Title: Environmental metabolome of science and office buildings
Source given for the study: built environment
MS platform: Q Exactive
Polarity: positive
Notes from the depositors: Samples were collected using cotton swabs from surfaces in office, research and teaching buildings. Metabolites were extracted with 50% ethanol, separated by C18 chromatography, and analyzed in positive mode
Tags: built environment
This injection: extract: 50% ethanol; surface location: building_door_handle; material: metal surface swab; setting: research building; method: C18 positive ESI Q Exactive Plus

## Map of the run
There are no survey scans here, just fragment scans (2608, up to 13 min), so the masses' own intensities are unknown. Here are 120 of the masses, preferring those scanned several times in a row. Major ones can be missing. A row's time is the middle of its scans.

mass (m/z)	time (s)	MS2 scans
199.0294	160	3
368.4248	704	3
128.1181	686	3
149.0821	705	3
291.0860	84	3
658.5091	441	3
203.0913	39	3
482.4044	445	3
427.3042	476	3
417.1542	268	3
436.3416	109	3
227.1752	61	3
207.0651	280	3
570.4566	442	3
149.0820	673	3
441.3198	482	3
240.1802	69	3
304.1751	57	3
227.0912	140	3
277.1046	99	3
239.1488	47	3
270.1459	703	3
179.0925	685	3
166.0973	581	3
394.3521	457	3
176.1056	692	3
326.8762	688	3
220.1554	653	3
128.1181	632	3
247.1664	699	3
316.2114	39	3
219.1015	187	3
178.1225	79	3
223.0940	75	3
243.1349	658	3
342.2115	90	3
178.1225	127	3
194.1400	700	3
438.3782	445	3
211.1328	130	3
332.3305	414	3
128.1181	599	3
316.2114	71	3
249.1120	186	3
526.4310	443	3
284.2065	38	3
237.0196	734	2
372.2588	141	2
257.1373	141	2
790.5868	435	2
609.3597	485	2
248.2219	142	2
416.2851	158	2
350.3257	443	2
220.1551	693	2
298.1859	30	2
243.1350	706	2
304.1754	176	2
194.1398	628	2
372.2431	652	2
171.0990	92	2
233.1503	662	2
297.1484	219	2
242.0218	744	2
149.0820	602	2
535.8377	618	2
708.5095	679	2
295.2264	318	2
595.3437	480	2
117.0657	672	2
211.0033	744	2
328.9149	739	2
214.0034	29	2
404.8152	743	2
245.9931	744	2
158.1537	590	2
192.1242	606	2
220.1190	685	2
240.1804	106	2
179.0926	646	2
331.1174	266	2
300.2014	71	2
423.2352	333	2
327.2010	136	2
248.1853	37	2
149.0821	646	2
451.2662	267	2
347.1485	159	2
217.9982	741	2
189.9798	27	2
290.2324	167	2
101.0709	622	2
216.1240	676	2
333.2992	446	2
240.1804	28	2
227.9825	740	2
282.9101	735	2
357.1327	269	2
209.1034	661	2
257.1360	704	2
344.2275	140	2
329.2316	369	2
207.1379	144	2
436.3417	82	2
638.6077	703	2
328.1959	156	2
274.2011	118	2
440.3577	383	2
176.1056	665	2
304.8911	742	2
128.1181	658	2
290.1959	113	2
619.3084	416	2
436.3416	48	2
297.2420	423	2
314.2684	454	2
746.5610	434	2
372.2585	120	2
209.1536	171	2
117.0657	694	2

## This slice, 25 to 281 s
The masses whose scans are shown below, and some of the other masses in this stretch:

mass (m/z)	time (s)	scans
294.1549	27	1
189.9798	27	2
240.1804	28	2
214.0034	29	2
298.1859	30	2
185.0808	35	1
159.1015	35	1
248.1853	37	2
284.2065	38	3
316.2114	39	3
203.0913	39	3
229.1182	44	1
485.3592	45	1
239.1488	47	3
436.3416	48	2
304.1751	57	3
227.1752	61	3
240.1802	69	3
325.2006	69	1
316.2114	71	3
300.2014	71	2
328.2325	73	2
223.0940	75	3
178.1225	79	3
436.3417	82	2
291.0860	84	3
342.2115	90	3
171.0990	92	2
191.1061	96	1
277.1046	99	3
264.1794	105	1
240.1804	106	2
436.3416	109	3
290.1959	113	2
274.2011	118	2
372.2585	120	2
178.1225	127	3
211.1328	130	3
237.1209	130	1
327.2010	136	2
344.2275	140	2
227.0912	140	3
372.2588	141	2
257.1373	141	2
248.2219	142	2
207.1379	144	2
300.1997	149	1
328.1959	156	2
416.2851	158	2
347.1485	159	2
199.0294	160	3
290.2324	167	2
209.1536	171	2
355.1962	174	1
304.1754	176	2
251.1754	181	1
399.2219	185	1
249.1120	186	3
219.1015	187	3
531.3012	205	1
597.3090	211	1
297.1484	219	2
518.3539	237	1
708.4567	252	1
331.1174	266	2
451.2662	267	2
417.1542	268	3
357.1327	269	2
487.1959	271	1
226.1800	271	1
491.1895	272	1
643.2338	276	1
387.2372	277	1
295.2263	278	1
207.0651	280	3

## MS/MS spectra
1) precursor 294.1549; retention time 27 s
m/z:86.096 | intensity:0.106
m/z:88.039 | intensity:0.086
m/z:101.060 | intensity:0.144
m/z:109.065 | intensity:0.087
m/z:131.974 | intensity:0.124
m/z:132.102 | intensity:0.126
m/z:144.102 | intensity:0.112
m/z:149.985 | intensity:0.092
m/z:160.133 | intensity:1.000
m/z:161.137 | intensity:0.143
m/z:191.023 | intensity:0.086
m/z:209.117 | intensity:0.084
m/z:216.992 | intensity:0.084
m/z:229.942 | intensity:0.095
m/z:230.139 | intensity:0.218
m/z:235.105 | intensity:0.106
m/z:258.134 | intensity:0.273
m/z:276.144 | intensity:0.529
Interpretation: Peaks explained: 276.144 C12H22NO6+, 258.134 C12H20NO5+, 160.133 C8H18NO2+. Best ion formula, uncertain: C12H24NO7+. (p = 0.89)

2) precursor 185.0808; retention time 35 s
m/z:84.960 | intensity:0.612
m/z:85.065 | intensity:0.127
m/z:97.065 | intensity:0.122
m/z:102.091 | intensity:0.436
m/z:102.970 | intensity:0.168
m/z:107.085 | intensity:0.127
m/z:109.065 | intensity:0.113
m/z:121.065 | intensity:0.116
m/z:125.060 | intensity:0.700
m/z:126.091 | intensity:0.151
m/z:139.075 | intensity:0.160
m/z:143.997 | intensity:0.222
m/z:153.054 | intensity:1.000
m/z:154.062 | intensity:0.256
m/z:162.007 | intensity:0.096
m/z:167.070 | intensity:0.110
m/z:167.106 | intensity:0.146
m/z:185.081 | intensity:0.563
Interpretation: Fragments: 153.054 C8H9O3+, 139.075 C8H11O2+, 125.060 C7H9O2+, 107.085 C8H11+, 97.065 C6H9O+, 85.065 C5H9O+. C9H13O4+; most likely C9H12O4 as [M+H]+. No structure assigned. (p = 0.95)

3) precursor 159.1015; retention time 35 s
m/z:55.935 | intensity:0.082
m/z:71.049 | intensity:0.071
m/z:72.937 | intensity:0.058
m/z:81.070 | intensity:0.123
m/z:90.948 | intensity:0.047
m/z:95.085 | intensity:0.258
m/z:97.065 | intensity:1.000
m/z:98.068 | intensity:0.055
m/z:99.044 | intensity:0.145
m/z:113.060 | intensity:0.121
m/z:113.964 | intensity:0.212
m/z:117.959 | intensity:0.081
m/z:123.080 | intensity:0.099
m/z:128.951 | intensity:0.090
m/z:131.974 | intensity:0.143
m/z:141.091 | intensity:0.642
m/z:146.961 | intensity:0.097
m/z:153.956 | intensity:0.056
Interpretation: C8H15O3+; most likely C8H14O3 as [M+H]+. No structure assigned. (p = 0.90)

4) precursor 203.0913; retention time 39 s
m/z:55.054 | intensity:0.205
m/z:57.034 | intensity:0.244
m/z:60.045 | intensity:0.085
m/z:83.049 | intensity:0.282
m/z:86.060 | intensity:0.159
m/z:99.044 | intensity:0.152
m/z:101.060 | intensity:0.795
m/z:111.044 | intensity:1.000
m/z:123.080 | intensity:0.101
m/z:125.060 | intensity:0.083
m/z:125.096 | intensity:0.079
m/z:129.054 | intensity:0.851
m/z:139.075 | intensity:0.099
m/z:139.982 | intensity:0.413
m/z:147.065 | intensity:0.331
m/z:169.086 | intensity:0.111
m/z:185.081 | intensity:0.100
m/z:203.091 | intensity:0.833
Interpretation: Best ion formula, uncertain: C9H15O5+. (p = 0.77)

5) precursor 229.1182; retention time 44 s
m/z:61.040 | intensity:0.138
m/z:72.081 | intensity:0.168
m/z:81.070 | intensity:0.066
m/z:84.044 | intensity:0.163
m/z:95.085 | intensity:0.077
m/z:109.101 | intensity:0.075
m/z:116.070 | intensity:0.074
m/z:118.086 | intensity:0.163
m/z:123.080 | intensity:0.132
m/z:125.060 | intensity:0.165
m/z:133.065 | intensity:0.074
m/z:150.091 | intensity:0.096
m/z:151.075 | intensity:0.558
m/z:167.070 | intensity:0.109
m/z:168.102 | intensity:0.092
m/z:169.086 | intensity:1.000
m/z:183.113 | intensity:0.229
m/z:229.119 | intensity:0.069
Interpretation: Ion formula C10H17N2O4+; adduct and structure open. (p = 1.00)

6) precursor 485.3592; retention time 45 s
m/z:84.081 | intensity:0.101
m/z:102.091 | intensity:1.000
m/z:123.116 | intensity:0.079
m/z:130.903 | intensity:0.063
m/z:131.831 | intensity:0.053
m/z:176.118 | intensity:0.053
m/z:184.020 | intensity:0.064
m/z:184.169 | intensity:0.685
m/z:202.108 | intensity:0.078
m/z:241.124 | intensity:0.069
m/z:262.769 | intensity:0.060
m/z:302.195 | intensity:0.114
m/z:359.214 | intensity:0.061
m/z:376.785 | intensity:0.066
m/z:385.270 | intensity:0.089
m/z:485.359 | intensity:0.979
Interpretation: Peaks explained: 302.195 C15H28NO5+, 184.169 C11H22NO+, 102.091 C5H12NO+. C26H49N2O6+; most likely C26H48N2O6 as [M+H]+. No structure assigned. (p = 0.96).
Candidates for C26H48N2O6 [M+H]+, with the chance of each: 49% CC1(C)CC(OC(=O)CCC(=O)OC2CC(C)(C)N(CCO)C(C)(C)C2)CC(C)(C)N1CCO | 5% CCON1C(C)(C)CC(OC(=O)CCC(=O)OC2CC(C)(C)N(OCC)C(C)(C)C2)CC1(C)C | 46% none of these

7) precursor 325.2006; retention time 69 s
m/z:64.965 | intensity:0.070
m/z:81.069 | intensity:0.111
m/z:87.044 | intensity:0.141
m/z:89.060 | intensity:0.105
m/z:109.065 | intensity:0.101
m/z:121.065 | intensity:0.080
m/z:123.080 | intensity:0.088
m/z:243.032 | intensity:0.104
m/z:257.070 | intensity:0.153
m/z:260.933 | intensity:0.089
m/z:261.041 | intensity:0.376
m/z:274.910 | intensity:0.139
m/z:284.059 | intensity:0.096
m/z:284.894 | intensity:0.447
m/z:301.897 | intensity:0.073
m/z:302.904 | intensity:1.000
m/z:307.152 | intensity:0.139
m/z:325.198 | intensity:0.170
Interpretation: Best ion formula, uncertain: C18H29O5+. The call may need more than this one scan.

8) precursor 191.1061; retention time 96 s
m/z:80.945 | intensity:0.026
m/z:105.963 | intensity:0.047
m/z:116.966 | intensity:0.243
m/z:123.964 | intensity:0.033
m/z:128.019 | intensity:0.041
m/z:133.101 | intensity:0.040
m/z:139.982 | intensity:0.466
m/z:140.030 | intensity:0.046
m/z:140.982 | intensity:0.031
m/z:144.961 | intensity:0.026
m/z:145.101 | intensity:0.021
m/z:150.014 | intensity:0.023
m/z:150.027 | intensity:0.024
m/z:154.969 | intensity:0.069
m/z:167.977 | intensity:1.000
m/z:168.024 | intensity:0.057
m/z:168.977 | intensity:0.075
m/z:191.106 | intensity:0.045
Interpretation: Best ion formula, uncertain: C12H15O2+. May be an in-source fragment. Some main peaks are unassigned, so the spectrum may be mixed.

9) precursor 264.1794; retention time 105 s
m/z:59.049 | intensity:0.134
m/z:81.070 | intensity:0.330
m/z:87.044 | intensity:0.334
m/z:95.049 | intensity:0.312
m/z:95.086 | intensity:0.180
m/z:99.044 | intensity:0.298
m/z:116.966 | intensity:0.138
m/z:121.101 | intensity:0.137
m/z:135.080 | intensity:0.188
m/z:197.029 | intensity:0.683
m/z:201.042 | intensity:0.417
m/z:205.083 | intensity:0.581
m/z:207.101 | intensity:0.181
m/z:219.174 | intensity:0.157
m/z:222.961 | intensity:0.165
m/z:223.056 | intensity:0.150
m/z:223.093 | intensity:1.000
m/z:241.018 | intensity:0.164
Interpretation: By mass alone: 121.101 C9H13+, 95.086 C7H11+, 87.044 C4H7O2+, 81.070 C6H9+, 59.049 C3H7O+. Formula: undetermined. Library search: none.

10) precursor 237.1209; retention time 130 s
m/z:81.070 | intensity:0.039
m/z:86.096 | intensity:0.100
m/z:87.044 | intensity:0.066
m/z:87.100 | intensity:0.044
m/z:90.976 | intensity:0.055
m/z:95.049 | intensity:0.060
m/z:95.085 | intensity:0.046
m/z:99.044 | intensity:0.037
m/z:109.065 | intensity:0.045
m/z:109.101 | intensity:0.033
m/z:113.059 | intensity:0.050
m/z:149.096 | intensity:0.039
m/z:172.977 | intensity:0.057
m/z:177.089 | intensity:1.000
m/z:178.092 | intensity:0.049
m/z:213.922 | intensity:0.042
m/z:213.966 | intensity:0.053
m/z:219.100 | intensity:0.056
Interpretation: C10H18N2NaO3+; most likely C10H18N2O3 as [M+Na]+. No structure assigned. This ion alone may not settle the call. (p = 0.84)

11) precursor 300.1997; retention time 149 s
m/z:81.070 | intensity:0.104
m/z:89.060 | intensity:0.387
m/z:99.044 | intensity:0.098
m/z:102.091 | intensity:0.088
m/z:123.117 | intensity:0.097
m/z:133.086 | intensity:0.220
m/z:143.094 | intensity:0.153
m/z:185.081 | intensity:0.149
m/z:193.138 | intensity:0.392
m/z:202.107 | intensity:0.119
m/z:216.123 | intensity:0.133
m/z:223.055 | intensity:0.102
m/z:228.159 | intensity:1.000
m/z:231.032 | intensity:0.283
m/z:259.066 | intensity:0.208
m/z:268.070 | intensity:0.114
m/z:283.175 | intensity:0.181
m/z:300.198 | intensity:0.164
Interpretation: Best ion formula, uncertain: C12H30NO7+. This scan alone may not settle the call. (p = 0.77)

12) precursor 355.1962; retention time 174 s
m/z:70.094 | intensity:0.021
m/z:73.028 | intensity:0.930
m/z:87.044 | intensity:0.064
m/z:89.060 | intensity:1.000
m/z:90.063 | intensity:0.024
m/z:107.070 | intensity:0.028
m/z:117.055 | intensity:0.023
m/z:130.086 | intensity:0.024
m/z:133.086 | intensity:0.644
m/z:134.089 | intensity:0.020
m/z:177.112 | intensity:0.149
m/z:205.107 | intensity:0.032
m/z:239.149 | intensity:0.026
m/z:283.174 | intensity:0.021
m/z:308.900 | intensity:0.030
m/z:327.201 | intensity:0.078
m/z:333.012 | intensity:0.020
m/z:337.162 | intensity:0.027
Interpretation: Fragments: 327.201 C14H31O8+, 177.112 C8H17O4+, 133.086 C6H13O3+, 89.060 C4H9O2+, 87.044 C4H7O2+, 73.028 C3H5O2+. C15H31O9+; most likely C15H30O9 as [M+H]+. No structure assigned. (p = 0.98).
Candidates for C15H30O9 [M+H]+, with the chance of each: 22% O=COCCOCCOCCOCCOCCOCCOCCO (in silico) | 78% none of these

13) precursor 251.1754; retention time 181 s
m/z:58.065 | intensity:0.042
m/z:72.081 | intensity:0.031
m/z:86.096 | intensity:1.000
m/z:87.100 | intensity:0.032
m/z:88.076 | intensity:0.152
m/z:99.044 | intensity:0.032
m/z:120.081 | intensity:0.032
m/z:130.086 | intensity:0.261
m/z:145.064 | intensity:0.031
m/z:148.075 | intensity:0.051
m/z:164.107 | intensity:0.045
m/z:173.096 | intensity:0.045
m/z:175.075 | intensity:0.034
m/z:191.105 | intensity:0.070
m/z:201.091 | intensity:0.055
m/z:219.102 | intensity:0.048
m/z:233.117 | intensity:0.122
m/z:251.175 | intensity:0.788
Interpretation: Level 3: C14H22N2O2 | [M+H]+ | Lidocaine-N-Oxide or isomer | CC[N+]([O-])(CC)CC(=O)Nc1c(C)cccc1C

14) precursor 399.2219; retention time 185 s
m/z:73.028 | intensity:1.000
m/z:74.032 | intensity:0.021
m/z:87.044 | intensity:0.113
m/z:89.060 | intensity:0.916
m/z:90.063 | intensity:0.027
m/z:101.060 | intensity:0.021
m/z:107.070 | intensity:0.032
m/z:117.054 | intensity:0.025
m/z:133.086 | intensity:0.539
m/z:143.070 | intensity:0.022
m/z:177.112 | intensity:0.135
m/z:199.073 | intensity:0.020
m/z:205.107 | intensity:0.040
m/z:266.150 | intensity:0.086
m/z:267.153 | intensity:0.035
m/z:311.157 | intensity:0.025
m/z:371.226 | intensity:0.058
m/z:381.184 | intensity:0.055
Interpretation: Fragment formulas: 133.086 C6H13O3+, 89.060 C4H9O2+, 73.028 C3H5O2+. C17H35O10+; most likely C17H34O10 as [M+H]+. No structure assigned. (p = 0.91).
Candidates for C17H34O10 [M+H]+, with the chance of each: 17% O=COCCOCCOCCOCCOCCOCCOCCOCCO (in silico) | 15% O=C(O)CCOCCOCCOCCOCCOCCOCCOCCO | 68% none of these

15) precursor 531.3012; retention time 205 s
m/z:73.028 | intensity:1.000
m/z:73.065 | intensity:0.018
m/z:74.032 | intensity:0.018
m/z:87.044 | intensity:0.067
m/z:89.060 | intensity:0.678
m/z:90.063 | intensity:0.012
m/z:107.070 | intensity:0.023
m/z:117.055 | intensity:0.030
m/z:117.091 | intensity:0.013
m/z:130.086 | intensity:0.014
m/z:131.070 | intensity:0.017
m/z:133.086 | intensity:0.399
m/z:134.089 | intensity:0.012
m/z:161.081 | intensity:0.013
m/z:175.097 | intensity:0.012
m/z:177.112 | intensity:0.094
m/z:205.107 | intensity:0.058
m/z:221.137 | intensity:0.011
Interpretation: Assigned product ions: 205.107 C9H17O5+, 177.112 C8H17O4+, 133.086 C6H13O3+, 89.060 C4H9O2+, 87.044 C4H7O2+, 73.028 C3H5O2+. Best ion formula, uncertain: C23H47O13+. (p = 0.70).
Candidates for C23H46O13 [M+H]+, with the chance of each: 11% O=C(O)CCOCCOCCOCCOCCOCCOCCOCCOCCOCCOCCO | 7% O=COCCOCCOCCOCCOCCOCCOCCOCCOCCOCCOCCO (in silico) | 6% COC(=O)COCCOCCOCCOCCOCCOCCOCCOCCOCCOCCO | 76% none of these

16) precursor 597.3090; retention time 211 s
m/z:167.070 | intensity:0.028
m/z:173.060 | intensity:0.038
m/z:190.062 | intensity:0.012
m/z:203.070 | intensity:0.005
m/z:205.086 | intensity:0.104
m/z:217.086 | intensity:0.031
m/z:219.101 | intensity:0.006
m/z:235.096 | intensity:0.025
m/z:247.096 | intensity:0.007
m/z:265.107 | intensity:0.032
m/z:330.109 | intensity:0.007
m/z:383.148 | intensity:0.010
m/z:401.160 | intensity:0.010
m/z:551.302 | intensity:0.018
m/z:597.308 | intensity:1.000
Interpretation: C25H50NaO14+; most likely C25H50O14 as [M+Na]+. No structure assigned. (p = 0.91) Class: Carboxylic acids and derivatives. This ion alone may not settle the call.

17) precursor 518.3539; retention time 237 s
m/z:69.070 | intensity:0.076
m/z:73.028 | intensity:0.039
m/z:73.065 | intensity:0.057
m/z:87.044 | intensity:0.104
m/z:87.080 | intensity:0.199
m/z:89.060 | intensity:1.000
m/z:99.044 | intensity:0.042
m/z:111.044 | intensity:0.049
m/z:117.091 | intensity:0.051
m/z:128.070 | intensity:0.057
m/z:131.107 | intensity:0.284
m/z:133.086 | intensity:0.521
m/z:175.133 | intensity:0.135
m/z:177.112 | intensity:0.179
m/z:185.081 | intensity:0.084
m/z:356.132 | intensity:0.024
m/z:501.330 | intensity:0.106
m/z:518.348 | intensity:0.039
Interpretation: Ion formula C23H52NO11+; adduct and structure open. (p = 0.99)

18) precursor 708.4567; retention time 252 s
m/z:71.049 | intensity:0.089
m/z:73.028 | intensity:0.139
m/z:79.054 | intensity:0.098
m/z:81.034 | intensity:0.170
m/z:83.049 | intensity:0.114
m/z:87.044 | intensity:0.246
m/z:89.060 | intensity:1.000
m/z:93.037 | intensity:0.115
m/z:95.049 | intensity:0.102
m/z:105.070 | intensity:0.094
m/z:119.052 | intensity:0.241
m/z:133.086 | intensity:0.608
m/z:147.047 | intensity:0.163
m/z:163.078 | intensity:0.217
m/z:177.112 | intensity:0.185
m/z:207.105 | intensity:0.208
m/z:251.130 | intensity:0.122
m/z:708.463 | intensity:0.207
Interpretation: By mass alone: 133.086 C6H13O3+, 89.060 C4H9O2+, 87.044 C4H7O2+, 81.034 C5H5O+, 73.028 C3H5O2+. Formula: undetermined. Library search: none.

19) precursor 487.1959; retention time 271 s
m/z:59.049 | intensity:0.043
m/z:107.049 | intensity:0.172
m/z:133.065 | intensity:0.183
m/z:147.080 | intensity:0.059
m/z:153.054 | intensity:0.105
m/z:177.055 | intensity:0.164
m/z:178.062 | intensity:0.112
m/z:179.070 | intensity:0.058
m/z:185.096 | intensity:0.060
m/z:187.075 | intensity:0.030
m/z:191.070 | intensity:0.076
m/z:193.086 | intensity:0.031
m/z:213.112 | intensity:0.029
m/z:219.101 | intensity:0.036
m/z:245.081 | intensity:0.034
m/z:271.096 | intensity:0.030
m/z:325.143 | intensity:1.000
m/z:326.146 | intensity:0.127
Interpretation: Level 4: C26H31O9+.

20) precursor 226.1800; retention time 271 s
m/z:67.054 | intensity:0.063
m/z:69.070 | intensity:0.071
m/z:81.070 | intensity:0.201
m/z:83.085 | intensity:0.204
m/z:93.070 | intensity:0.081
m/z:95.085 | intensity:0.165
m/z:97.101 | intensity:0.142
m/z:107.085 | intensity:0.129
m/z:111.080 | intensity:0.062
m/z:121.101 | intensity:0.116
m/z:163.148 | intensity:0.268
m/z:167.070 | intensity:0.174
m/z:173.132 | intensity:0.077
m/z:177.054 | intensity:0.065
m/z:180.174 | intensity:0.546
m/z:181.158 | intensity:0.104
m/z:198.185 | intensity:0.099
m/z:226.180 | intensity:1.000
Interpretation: Peaks explained: 180.174 C12H22N+, 163.148 C12H19+, 83.085 C6H11+, 81.070 C6H9+. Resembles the [M+H-H2O]+ spectrum of FA 13:1;O2 (m/z 227.1642); the precursor differs by +HN -O. 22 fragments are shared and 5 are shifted. That gives C13H24NO2+. Treat the relationship as a lead only.

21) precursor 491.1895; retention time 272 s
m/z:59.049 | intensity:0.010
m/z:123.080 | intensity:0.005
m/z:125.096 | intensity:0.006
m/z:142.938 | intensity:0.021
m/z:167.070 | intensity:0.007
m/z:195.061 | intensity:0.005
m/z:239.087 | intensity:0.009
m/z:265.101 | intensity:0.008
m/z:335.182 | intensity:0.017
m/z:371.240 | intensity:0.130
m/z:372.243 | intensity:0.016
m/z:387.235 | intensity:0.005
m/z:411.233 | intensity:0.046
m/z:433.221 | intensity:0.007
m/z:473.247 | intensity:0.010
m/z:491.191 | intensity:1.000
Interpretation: Mass differences fit SO3 to 411.233. By mass alone: 59.049 C3H7O+. Formula: undetermined. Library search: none.

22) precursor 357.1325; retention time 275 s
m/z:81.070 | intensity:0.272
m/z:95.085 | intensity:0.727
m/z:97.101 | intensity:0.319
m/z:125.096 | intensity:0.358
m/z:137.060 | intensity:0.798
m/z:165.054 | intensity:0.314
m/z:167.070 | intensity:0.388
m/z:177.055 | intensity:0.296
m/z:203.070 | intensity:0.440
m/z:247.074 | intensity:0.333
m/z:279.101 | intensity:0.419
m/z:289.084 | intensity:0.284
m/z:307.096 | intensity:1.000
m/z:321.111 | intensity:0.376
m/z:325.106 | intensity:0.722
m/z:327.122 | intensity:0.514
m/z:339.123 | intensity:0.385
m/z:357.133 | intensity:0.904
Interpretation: Assigned ions: 307.096 C19H15O4+, 137.060 C8H9O2+, 95.085 C7H11+. Ion formula C20H21O6+; adduct and structure open. (p = 1.00).
Candidates for C20H20O6 [M+H]+, with the chance of each: 10% Balanophonin, COc1cc(C2Oc3c(OC)cc(C=CC=O)cc3C2CO)ccc1O | 90% none of these

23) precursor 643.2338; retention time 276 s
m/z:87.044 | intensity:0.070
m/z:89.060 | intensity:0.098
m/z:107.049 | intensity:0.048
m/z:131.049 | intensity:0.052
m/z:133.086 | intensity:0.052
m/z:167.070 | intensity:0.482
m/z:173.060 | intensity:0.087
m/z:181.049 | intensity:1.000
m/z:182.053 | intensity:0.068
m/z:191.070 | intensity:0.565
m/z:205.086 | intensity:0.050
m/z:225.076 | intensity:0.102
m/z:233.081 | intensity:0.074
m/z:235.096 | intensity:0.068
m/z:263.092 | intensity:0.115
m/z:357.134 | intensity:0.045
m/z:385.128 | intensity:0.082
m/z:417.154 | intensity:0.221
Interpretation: C33H39O13+; most likely C33H38O13 as [M+H]+. No structure assigned. (p = 0.88)

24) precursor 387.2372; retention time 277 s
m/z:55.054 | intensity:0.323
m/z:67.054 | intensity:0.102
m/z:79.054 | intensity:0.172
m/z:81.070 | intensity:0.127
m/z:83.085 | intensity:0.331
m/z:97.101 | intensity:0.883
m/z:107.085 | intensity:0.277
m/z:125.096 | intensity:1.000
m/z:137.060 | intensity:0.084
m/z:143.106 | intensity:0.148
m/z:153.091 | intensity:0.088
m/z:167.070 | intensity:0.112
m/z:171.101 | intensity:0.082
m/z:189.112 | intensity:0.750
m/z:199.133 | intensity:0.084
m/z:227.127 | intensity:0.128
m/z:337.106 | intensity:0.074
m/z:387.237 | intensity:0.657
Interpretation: Assigned product ions: 189.112 C9H17O4+, 125.096 C8H13O+, 107.085 C8H11+, 97.101 C7H13+, 83.085 C6H11+, 55.054 C4H7+. Ion formula C20H35O7+; adduct and structure open. (p = 1.00)

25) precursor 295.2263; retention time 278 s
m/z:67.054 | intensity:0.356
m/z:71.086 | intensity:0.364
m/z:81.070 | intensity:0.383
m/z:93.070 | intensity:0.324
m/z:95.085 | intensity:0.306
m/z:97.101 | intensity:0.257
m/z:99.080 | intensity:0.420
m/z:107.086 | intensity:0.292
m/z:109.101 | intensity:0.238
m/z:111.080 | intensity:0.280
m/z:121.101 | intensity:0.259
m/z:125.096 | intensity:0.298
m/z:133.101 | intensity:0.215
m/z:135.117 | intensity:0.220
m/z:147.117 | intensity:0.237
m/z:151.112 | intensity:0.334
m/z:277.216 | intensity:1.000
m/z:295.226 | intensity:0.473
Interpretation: Ion formula C18H31O3+; adduct and structure open. (p = 1.00) Class: Fatty Acyls.

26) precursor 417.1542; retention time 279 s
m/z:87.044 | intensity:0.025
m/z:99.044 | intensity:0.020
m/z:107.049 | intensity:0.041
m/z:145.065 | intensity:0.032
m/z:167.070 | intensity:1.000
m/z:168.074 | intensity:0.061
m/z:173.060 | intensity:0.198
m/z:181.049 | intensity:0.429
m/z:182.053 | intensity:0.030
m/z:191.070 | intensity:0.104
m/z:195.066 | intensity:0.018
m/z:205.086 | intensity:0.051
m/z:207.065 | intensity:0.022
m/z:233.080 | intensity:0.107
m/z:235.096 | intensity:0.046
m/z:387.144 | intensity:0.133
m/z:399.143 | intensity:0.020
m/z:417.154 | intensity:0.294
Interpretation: Ion formula C22H25O8+; adduct and structure open. (p = 1.00)

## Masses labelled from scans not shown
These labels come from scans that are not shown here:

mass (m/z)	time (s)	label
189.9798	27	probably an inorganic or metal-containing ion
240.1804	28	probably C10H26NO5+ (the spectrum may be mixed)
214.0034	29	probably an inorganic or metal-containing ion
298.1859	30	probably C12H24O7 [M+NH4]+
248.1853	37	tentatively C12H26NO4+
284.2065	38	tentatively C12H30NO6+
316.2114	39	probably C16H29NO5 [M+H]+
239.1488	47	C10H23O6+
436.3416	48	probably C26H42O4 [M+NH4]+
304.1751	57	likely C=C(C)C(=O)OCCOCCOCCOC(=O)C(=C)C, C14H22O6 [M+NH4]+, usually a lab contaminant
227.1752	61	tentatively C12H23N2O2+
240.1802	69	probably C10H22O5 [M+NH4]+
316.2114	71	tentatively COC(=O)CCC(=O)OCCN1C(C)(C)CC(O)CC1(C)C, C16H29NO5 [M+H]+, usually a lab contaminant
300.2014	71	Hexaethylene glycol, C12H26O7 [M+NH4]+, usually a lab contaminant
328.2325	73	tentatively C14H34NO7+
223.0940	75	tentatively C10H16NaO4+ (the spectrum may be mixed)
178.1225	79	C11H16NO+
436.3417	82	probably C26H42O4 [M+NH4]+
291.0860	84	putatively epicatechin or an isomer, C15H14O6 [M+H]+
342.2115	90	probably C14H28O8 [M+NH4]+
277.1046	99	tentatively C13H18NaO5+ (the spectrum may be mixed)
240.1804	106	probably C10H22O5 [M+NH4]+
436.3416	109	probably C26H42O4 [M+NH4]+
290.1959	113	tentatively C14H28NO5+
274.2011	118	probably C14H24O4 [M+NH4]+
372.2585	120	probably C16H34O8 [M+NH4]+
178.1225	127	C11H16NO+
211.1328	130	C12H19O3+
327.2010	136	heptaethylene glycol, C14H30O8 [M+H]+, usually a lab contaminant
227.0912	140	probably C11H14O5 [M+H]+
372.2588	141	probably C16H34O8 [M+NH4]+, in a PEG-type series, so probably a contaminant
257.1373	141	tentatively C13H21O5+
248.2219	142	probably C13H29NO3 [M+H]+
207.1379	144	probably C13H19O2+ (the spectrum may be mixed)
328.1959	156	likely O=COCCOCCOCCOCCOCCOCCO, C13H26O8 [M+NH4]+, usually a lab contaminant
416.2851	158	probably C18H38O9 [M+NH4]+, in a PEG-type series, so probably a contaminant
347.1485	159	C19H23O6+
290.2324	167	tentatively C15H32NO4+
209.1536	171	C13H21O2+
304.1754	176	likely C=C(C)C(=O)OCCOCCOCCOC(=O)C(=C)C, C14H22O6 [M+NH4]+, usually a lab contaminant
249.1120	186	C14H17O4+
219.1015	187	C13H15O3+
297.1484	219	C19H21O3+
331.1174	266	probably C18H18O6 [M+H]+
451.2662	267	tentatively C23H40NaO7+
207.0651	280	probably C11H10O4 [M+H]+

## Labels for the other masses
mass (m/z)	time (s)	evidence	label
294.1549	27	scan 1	tentatively C12H24NO7+
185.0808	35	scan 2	probably C9H12O4 [M+H]+
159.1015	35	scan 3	probably C8H14O3 [M+H]+
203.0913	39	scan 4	tentatively C9H15O5+
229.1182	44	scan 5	C10H17N2O4+
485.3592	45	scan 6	probably C26H48N2O6 [M+H]+
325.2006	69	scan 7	tentatively C18H29O5+
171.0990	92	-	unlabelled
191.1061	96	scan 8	tentatively C12H15O2+ (the spectrum may be mixed)
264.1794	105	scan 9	unlabelled
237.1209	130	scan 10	probably C10H18N2O3 [M+Na]+
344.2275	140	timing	probably [M+NH4]+ of the molecule that gives 327.2010 (heptaethylene glycol), usually a lab contaminant
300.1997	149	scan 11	tentatively C12H30NO7+
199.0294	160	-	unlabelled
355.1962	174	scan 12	probably C15H30O9 [M+H]+
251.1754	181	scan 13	tentatively Lidocaine-N-Oxide or an isomer, C14H22N2O2 [M+H]+
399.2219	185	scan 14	probably C17H34O10 [M+H]+
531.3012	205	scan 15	tentatively C23H47O13+
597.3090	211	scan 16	probably C25H50O14 [M+Na]+
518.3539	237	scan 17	C23H52NO11+
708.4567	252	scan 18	unlabelled
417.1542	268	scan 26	C22H25O8+
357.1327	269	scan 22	C20H21O6+
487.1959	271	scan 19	C26H31O9+
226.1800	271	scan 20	C13H24NO2+
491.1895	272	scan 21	unlabelled
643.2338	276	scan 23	probably C33H38O13 [M+H]+
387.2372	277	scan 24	C20H35O7+
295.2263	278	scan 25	C18H31O3+

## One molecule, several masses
- At 136 s, 2 masses probably come from one molecule, heptaethylene glycol (C14H30O8), usually a lab contaminant: 327.2010 [M+H]+ and 344.2275 [M+NH4]+.